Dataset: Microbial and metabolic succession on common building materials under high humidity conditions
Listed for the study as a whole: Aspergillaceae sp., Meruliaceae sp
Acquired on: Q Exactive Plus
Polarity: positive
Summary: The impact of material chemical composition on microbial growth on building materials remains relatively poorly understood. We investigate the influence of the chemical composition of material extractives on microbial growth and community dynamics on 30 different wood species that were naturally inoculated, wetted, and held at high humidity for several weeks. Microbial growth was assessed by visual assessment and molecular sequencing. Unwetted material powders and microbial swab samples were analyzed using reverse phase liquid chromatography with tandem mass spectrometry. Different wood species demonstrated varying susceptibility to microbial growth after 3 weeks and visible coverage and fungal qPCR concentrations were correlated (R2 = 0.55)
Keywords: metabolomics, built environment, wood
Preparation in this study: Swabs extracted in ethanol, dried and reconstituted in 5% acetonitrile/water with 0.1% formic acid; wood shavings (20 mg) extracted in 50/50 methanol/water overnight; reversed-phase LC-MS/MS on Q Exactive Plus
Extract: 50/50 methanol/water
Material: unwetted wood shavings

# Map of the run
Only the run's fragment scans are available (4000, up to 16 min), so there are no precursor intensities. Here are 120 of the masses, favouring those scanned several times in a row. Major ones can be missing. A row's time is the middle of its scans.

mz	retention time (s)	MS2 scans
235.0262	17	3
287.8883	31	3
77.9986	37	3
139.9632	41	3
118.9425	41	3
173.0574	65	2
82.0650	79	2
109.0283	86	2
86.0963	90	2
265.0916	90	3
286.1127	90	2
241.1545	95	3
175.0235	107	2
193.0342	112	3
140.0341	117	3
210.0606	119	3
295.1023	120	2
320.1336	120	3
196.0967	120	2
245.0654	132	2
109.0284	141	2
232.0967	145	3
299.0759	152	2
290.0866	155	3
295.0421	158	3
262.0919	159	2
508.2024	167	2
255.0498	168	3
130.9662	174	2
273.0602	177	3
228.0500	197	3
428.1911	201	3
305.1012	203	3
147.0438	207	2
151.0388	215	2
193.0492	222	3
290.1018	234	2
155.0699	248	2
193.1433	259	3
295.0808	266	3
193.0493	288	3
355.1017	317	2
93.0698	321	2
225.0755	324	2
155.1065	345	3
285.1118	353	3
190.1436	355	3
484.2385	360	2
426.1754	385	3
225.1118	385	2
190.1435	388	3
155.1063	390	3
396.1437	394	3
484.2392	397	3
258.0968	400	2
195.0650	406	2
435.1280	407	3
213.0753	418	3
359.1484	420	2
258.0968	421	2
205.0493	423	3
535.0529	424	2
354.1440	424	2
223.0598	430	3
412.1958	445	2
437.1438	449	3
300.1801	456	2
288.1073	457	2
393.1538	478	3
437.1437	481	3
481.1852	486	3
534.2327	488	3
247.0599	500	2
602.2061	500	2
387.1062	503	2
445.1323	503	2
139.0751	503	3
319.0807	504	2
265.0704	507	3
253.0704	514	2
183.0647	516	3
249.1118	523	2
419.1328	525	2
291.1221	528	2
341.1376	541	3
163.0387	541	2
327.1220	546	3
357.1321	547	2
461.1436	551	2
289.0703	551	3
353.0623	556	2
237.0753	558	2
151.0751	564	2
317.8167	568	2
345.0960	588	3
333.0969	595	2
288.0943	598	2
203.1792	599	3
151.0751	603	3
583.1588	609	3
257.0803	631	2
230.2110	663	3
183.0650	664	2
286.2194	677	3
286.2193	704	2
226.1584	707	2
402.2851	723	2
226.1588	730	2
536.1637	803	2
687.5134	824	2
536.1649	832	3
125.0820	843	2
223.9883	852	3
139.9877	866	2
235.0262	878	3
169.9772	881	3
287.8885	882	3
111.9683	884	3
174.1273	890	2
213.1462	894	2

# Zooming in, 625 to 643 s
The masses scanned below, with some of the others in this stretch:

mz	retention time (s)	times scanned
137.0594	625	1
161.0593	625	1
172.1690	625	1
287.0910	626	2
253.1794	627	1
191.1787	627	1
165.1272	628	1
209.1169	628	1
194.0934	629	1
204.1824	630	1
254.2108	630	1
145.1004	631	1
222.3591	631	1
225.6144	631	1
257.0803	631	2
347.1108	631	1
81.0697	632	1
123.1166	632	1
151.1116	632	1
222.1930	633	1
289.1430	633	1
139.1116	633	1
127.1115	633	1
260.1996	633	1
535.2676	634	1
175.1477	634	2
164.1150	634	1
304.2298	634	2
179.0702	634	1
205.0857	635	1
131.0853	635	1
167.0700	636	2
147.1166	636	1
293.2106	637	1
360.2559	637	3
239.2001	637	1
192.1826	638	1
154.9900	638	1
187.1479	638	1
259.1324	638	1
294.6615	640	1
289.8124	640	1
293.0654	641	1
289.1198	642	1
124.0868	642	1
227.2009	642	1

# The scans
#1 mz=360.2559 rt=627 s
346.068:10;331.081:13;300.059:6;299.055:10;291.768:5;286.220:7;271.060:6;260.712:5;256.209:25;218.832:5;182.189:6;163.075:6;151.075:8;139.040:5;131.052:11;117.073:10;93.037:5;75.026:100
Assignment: Ion formula probably C19H38NO3S+. Another ion of the same compound would help confirm this. Estimated probability 0.68.
Assigned peaks:
  75.026 C3H7S+
  93.037 C3H9OS+
  117.073 C6H13S+
  131.052 C6H11OS+
  151.075 C9H11O2+
  163.075 C10H11O2+
  182.189 C12H24N+ (loss of C7H14O3S)
  256.209 C15H30NS+ (loss of C4H8O3)
  286.220 C16H32NOS+ (loss of C3H6O2)

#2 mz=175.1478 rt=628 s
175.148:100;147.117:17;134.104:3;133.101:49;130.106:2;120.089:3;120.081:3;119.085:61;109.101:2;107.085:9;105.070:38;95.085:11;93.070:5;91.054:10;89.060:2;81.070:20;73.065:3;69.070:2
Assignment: Ion formula C13H19+; adduct and structure open. Estimated probability 1.00.
Assigned peaks:
  81.070 C6H9+ (loss of C7H10)
  91.054 C7H7+ (loss of C6H12)
  93.070 C7H9+ (loss of C6H10)
  95.085 C7H11+ (loss of C6H8)
  105.070 C8H9+ (loss of C5H10)
  107.085 C8H11+ (loss of C5H8)
  119.085 C9H11+ (loss of C4H8)
  133.101 C10H13+ (loss of C3H6)
  147.117 C11H15+ (loss of C2H4)
  175.148 precursor

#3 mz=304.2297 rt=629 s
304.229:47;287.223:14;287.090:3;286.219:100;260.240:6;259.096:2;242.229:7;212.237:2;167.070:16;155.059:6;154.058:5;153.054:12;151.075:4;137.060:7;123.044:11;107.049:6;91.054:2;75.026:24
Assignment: Mass differences fit H2O to 286.219. Formula candidates: C16H34NO2S+, score 0.26.

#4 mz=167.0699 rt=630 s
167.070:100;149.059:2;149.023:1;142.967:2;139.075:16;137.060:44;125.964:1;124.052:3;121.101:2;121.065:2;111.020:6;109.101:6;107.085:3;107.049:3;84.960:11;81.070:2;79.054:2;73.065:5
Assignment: Likely formula C9H10O3 ([M+H]+, ion C9H11O3+). Estimated probability 0.86.
Assigned peaks:
  79.054 C6H7+ (loss of C3H4O3)
  107.049 C7H7O+ (loss of C2H4O2)
  121.065 C8H9O+ (loss of CH2O2)
  137.060 C8H9O2+ (loss of CH2O)
  139.075 C8H11O2+ (loss of CO)
  149.059 C9H9O2+ (loss of H2O)
  167.070 precursor

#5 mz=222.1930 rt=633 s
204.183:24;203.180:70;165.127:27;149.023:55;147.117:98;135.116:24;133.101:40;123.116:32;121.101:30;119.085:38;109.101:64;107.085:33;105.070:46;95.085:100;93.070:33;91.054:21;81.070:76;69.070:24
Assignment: Fragments with one fitting formula: 69.070 C5H9+.

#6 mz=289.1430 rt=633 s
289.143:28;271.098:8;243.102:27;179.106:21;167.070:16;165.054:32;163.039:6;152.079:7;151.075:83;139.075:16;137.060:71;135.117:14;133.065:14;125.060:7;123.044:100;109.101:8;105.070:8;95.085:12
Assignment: Likely formula C17H20O4 ([M+H]+, ion C17H21O4+). Estimated probability 0.98.
Assigned peaks:
  95.085 C7H11+ (loss of C10H10O4)
  105.070 C8H9+ (loss of C9H12O4)
  109.101 C8H13+ (loss of C9H8O4)
  123.044 C7H7O2+ (loss of C10H14O2)
  125.060 C7H9O2+ (loss of C10H12O2)
  133.065 C9H9O+ (loss of C8H12O3)
  135.117 C10H15+ (loss of C7H6O4)
  137.060 C8H9O2+ (loss of C9H12O2)
  139.075 C8H11O2+ (loss of C9H10O2)
  151.075 C9H11O2+ (loss of C8H10O2)
  163.039 C9H7O3+ (loss of C8H14O)
  165.054 C9H9O3+ (loss of C8H12O)
  167.070 C9H11O3+ (loss of C8H10O)
  179.106 C11H15O2+ (loss of C6H6O2)
  243.102 C15H15O3+ (loss of C2H6O)
  289.143 precursor

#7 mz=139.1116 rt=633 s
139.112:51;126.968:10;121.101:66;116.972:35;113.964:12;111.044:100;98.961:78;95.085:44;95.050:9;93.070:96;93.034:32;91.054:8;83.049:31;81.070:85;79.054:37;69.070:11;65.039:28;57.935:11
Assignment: Ion formula C9H15O+; adduct and structure open. Estimated probability 0.98.
Assigned peaks:
  65.039 C5H5+ (loss of C4H10O)
  69.070 C5H9+ (loss of C4H6O)
  79.054 C6H7+ (loss of C3H8O)
  81.070 C6H9+ (loss of C3H6O)
  83.049 C5H7O+ (loss of C4H8)
  91.054 C7H7+
  93.070 C7H9+ (loss of C2H6O)
  95.050 C6H7O+ (loss of C3H8)
  95.085 C7H11+ (loss of C2H4O)
  121.101 C9H13+ (loss of H2O)
  139.112 precursor

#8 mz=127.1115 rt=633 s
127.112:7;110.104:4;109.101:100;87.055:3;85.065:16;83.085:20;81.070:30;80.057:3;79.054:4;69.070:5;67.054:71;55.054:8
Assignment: Likely formula C8H14O ([M+H]+, ion C8H15O+). Estimated probability 0.72.
Assigned peaks:
  55.054 C4H7+ (loss of C4H8O)
  67.054 C5H7+ (loss of C3H8O)
  69.070 C5H9+ (loss of C3H6O)
  81.070 C6H9+ (loss of C2H6O)
  83.085 C6H11+ (loss of C2H4O)
  85.065 C5H9O+ (loss of C3H6)
  109.101 C8H13+ (loss of H2O)
  127.112 precursor

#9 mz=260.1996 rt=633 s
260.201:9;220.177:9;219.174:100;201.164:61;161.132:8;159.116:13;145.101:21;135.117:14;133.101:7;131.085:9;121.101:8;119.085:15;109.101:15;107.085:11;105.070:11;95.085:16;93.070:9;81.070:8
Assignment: Ion formula C17H26NO+; adduct and structure open. Estimated probability 0.95.
Assigned peaks:
  81.070 C6H9+ (loss of C11H17NO)
  93.070 C7H9+ (loss of C10H17NO)
  95.085 C7H11+ (loss of C10H15NO)
  105.070 C8H9+ (loss of C9H17NO)
  107.085 C8H11+ (loss of C9H15NO)
  109.101 C8H13+ (loss of C9H13NO)
  119.085 C9H11+ (loss of C8H15NO)
  121.101 C9H13+ (loss of C8H13NO)
  131.085 C10H11+ (loss of C7H15NO)
  133.101 C10H13+ (loss of C7H13NO)
  135.117 C10H15+ (loss of C7H11NO)
  145.101 C11H13+ (loss of C6H13NO)
  159.116 C12H15+ (loss of C5H11NO)
  161.132 C12H17+ (loss of C5H9NO)
  201.164 C15H21+ (loss of C2H5NO)
  219.174 C15H23O+ (loss of C2H3N)
  260.201 precursor

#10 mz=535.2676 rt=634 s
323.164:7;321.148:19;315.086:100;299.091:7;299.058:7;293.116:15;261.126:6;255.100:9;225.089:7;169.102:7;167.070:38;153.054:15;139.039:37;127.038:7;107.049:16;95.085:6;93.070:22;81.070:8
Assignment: Formula candidates: C32H39O7+, score 0.64. If C32H39O7+: peaks explained: 323.164 C21H23O3+, 321.148 C21H21O3+, 315.086 C17H15O6+, 299.091 C17H15O5+, 293.116 C19H17O3+, 261.126 C19H17O+, 255.100 C16H15O3+, 169.102 C13H13+, 167.070 C9H11O3+, 153.054 C8H9O3+, 139.039 C7H7O3+, 127.038 C6H7O3+, 107.049 C7H7O+, 95.085 C7H11+, 93.070 C7H9+, 81.070 C6H9+.

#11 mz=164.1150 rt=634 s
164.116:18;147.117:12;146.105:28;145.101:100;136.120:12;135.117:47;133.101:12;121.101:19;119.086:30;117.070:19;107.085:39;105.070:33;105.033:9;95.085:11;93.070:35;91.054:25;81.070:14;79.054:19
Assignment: Ion formula probably C11H15O+. What was isolated is the M+1 isotope of that ion. Estimated probability 0.82.

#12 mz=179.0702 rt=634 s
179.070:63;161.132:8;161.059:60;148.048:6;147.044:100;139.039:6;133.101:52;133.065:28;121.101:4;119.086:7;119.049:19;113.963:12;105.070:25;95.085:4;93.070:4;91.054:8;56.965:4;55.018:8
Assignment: [M+H]+ of C10H10O3; probably Coniferyl aldehyde, COc1cc(C=CC=O)ccc1O or a near isomer. Estimated probability 0.75. Class: Phenols.
Assigned peaks:
  55.018 C3H3O+ (loss of C7H8O2)
  91.054 C7H7+ (loss of C3H4O3)
  105.070 C8H9+ (loss of C2H2O3)
  119.049 C8H7O+ (loss of C2H4O2)
  133.065 C9H9O+ (loss of CH2O2)
  139.039 C7H7O3+ (loss of C3H4)
  147.044 C9H7O2+ (loss of CH4O)
  161.059 C10H9O2+ (loss of H2O)
  179.070 precursor
Chance of each structure for C10H10O3 [M+H]+:
  0.47 Coniferyl aldehyde, COc1cc(C=CC=O)ccc1O
  0.07 3-(3-hydroxy-4-methoxyphenyl)prop-2-enal, COc1ccc(C=CC=O)cc1O
  0.04 3-(2-hydroxy-3-methoxyphenyl)prop-2-enal, COc1cccc(C=CC=O)c1O
  0.42 not listed

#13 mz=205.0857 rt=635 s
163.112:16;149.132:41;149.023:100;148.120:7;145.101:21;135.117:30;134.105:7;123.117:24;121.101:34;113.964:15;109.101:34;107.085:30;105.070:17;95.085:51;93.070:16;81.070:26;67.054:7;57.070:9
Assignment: Tentatively Monobutyl phthalate, CCCCOC(=O)c1ccccc1C(=O)O (C12H14O4, [M+H-H2O]+). Estimated probability 0.54.
Assigned peaks:
  57.070 C4H9+ (loss of C8H4O3)
  67.054 C5H7+ (loss of C7H6O3)
  81.070 C6H9+ (loss of C6H4O3)
  93.070 C7H9+ (loss of C5H4O3)
  105.070 C8H9+ (loss of C4H4O3)
  107.085 C8H11+ (loss of C4H2O3)
  121.101 C9H13+ (loss of C3O3)
  149.023 C8H5O3+ (loss of C4H8)
Chance of each structure for C12H14O4 [M+H-H2O]+:
  0.54 Monobutyl phthalate, CCCCOC(=O)c1ccccc1C(=O)O
  0.46 not listed

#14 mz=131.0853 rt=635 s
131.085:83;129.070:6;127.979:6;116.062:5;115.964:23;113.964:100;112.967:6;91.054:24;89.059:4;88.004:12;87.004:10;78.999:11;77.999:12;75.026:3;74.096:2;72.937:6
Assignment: Ion formula C10H11+; adduct and structure open. May be an in-source fragment. Some main peaks are unassigned, so the spectrum may be mixed.

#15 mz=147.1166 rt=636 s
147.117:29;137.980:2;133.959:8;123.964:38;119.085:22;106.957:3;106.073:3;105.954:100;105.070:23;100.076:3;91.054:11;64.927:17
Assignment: Ion formula probably C11H15+. Some main peaks are unassigned, so the spectrum may be mixed.

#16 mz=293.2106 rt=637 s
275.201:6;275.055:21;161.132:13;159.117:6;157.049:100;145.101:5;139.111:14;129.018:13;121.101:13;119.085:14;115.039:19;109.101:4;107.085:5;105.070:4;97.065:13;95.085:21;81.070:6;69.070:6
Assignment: Ion formula C18H29O3+; adduct and structure open. A better scan would help confirm this. Some main peaks are unassigned, so the spectrum may be mixed.

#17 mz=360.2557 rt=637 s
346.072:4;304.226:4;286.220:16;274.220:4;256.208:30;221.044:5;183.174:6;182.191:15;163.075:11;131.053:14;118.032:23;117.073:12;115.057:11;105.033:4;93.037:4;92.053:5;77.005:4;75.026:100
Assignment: Formula candidates: C19H38NO3S+, score 0.76. If right, neutral C19H37NO3S, [M+H]+. If C19H38NO3S+: assigned product ions: 286.220 C16H32NOS+, 274.220 C15H32NOS+, 256.208 C15H30NS+, 183.174 C12H23O+, 182.191 C12H24N+, 163.075 C10H11O2+, 131.053 C6H11OS+, 118.032 C4H8NOS+, 117.073 C6H13S+, 115.057 C6H11S+, 105.033 C7H5O+, 93.037 C3H9OS+, 92.053 C3H10NS+, 77.005 C2H5OS+, 75.026 C3H7S+.

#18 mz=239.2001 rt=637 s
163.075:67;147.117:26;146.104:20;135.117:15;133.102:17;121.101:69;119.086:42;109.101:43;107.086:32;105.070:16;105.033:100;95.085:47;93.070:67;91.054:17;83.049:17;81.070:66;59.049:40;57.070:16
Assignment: Likely formula C15H26O2 ([M+H]+, ion C15H27O2+). Estimated probability 0.94.
Assigned peaks:
  57.070 C4H9+ (loss of C11H18O2)
  59.049 C3H7O+ (loss of C12H20O)
  81.070 C6H9+ (loss of C9H18O2)
  83.049 C5H7O+ (loss of C10H20O)
  91.054 C7H7+
  93.070 C7H9+ (loss of C8H18O2)
  95.085 C7H11+ (loss of C8H16O2)
  105.070 C8H9+
  107.086 C8H11+ (loss of C7H16O2)
  109.101 C8H13+ (loss of C7H14O2)
  119.086 C9H11+
  121.101 C9H13+ (loss of C6H14O2)
  135.117 C10H15+ (loss of C5H12O2)

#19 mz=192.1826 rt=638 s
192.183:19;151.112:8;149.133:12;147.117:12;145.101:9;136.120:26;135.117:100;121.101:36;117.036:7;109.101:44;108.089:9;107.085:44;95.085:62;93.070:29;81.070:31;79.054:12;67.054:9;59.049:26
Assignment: Ion formula probably C14H23+. What was isolated is the M+1 isotope of that ion. Estimated probability 0.57.

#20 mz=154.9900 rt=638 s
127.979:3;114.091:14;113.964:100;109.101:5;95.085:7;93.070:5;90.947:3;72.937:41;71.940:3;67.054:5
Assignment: Likely iron adduct ion: FeC4H7N2O+. Estimated probability 0.96.

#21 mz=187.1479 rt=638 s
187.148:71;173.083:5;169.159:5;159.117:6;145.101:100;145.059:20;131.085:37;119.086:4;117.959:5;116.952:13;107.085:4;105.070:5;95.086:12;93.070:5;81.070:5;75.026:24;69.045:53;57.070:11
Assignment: Ion formula C14H19+; adduct and structure open. A better scan would help confirm this. Estimated probability 0.97.
Assigned peaks:
  57.070 C4H9+ (loss of C10H10)
  81.070 C6H9+ (loss of C8H10)
  93.070 C7H9+ (loss of C7H10)
  95.086 C7H11+ (loss of C7H8)
  105.070 C8H9+ (loss of C6H10)
  107.085 C8H11+ (loss of C6H8)
  119.086 C9H11+ (loss of C5H8)
  131.085 C10H11+ (loss of C4H8)
  145.101 C11H13+ (loss of C3H6)
  159.117 C12H15+ (loss of C2H4)
  187.148 precursor

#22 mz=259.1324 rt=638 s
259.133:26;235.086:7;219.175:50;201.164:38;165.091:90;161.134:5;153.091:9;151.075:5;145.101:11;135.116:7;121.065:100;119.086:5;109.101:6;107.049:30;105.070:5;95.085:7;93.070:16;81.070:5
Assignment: Likely formula C16H18O3 ([M+H]+, ion C16H19O3+). Estimated probability 0.98.
Assigned peaks:
  81.070 C6H9+ (loss of C10H10O3)
  93.070 C7H9+ (loss of C9H10O3)
  95.085 C7H11+ (loss of C9H8O3)
  105.070 C8H9+ (loss of C8H10O3)
  107.049 C7H7O+ (loss of C9H12O2)
  109.101 C8H13+ (loss of C8H6O3)
  119.086 C9H11+ (loss of C7H8O3)
  121.065 C8H9O+ (loss of C8H10O2)
  135.116 C10H15+ (loss of C6H4O3)
  145.101 C11H13+ (loss of C5H6O3)
  151.075 C9H11O2+ (loss of C7H8O)
  153.091 C9H13O2+ (loss of C7H6O)
  165.091 C10H13O2+ (loss of C6H6O)
  259.133 precursor
Chance of each structure for C16H18O3 [M+H]+:
  0.05 2-[2-(3,5-dimethoxyphenyl)ethyl]phenol, COc1cc(CCc2ccccc2O)cc(OC)c1
  0.04 4-[2-(3,5-dimethoxyphenyl)ethyl]phenol, COc1cc(CCc2ccc(O)cc2)cc(OC)c1
  0.04 Bauhinol e, COc1cc(CCc2ccccc2O)cc(O)c1C
  0.04 4-[2-(3,4-dimethoxyphenyl)ethyl]phenol, COc1ccc(CCc2ccc(O)cc2)cc1OC
  0.83 not listed

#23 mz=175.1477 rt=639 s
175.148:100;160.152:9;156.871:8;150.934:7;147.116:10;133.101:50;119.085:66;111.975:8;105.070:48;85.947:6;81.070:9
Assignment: Ion formula C13H19+; adduct and structure open. Estimated probability 1.00.
Assigned peaks:
  81.070 C6H9+ (loss of C7H10)
  105.070 C8H9+ (loss of C5H10)
  119.085 C9H11+ (loss of C4H8)
  133.101 C10H13+ (loss of C3H6)
  147.116 C11H15+ (loss of C2H4)
  175.148 precursor
Chance of each structure for C13H20O [M+H-H2O]+:
  0.12 2,5,5-trimethyl-1,3,6,7-tetrahydronaphthalen-2-ol, CC1(O)CC=C2C(=CCCC2(C)C)C1
  0.03 CC1=CC2=CC(O)CC(C)(C)C2CC1 (in silico)
  0.85 not listed

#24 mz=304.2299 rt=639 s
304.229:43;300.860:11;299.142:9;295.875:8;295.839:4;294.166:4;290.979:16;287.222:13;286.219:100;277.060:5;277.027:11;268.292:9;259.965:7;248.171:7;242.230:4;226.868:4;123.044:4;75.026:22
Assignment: Mass differences fit H2O to 286.219. Formula candidates: C16H34NO2S+, score 0.09.

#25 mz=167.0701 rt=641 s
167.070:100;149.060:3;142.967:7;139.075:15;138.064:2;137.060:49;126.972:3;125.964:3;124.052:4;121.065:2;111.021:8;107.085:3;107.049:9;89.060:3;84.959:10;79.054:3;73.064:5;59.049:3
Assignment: Ion formula C9H11O3+; adduct and structure open. Estimated probability 1.00.
Assigned peaks:
  59.049 C3H7O+ (loss of C6H4O2)
  79.054 C6H7+ (loss of C3H4O3)
  107.049 C7H7O+ (loss of C2H4O2)
  121.065 C8H9O+ (loss of CH2O2)
  137.060 C8H9O2+ (loss of CH2O)
  139.075 C8H11O2+ (loss of CO)
  149.060 C9H9O2+ (loss of H2O)
  167.070 precursor

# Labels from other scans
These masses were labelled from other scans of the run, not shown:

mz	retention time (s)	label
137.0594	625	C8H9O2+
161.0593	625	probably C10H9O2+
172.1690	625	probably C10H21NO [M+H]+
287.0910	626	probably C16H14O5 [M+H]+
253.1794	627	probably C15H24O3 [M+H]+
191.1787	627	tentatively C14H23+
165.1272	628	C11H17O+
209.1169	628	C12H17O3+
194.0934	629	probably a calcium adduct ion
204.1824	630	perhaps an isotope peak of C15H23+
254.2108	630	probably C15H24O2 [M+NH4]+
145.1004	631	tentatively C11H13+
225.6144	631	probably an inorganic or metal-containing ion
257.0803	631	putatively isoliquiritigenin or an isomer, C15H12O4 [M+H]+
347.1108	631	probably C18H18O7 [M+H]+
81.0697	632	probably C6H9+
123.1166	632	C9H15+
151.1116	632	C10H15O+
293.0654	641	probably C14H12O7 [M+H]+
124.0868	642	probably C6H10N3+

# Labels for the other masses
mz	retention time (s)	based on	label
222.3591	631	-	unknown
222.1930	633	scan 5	unknown
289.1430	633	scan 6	probably C17H20O4 [M+H]+
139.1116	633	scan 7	C9H15O+
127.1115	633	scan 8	probably C8H14O [M+H]+
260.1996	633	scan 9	C17H26NO+
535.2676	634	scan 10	unknown
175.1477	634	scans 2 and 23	C13H19+
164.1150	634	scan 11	perhaps an isotope peak of C11H15O+
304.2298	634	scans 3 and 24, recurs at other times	unknown (perhaps background, or a peak's tail)
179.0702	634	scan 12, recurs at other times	likely Coniferyl aldehyde or an isomer, C10H10O3 [M+H]+ (perhaps background, or a peak's tail)
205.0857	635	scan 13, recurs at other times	tentatively Monobutyl phthalate, C12H14O4 [M+H-H2O]+, usually a lab contaminant (perhaps background, or a peak's tail)
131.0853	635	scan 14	probably C10H11+ (the spectrum may be mixed)
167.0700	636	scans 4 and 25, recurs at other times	probably C9H10O3 [M+H]+ (perhaps background, or a peak's tail)
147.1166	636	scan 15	tentatively C11H15+ (the spectrum may be mixed)
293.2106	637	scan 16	probably C18H29O3+ (the spectrum may be mixed)
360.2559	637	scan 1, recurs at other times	tentatively C19H38NO3S+ (perhaps background, or a peak's tail)
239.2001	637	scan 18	probably C15H26O2 [M+H]+
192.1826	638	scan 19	perhaps an isotope peak of C14H23+
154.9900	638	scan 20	probably an iron adduct ion
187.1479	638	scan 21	probably C14H19+
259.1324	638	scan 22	probably C16H18O3 [M+H]+
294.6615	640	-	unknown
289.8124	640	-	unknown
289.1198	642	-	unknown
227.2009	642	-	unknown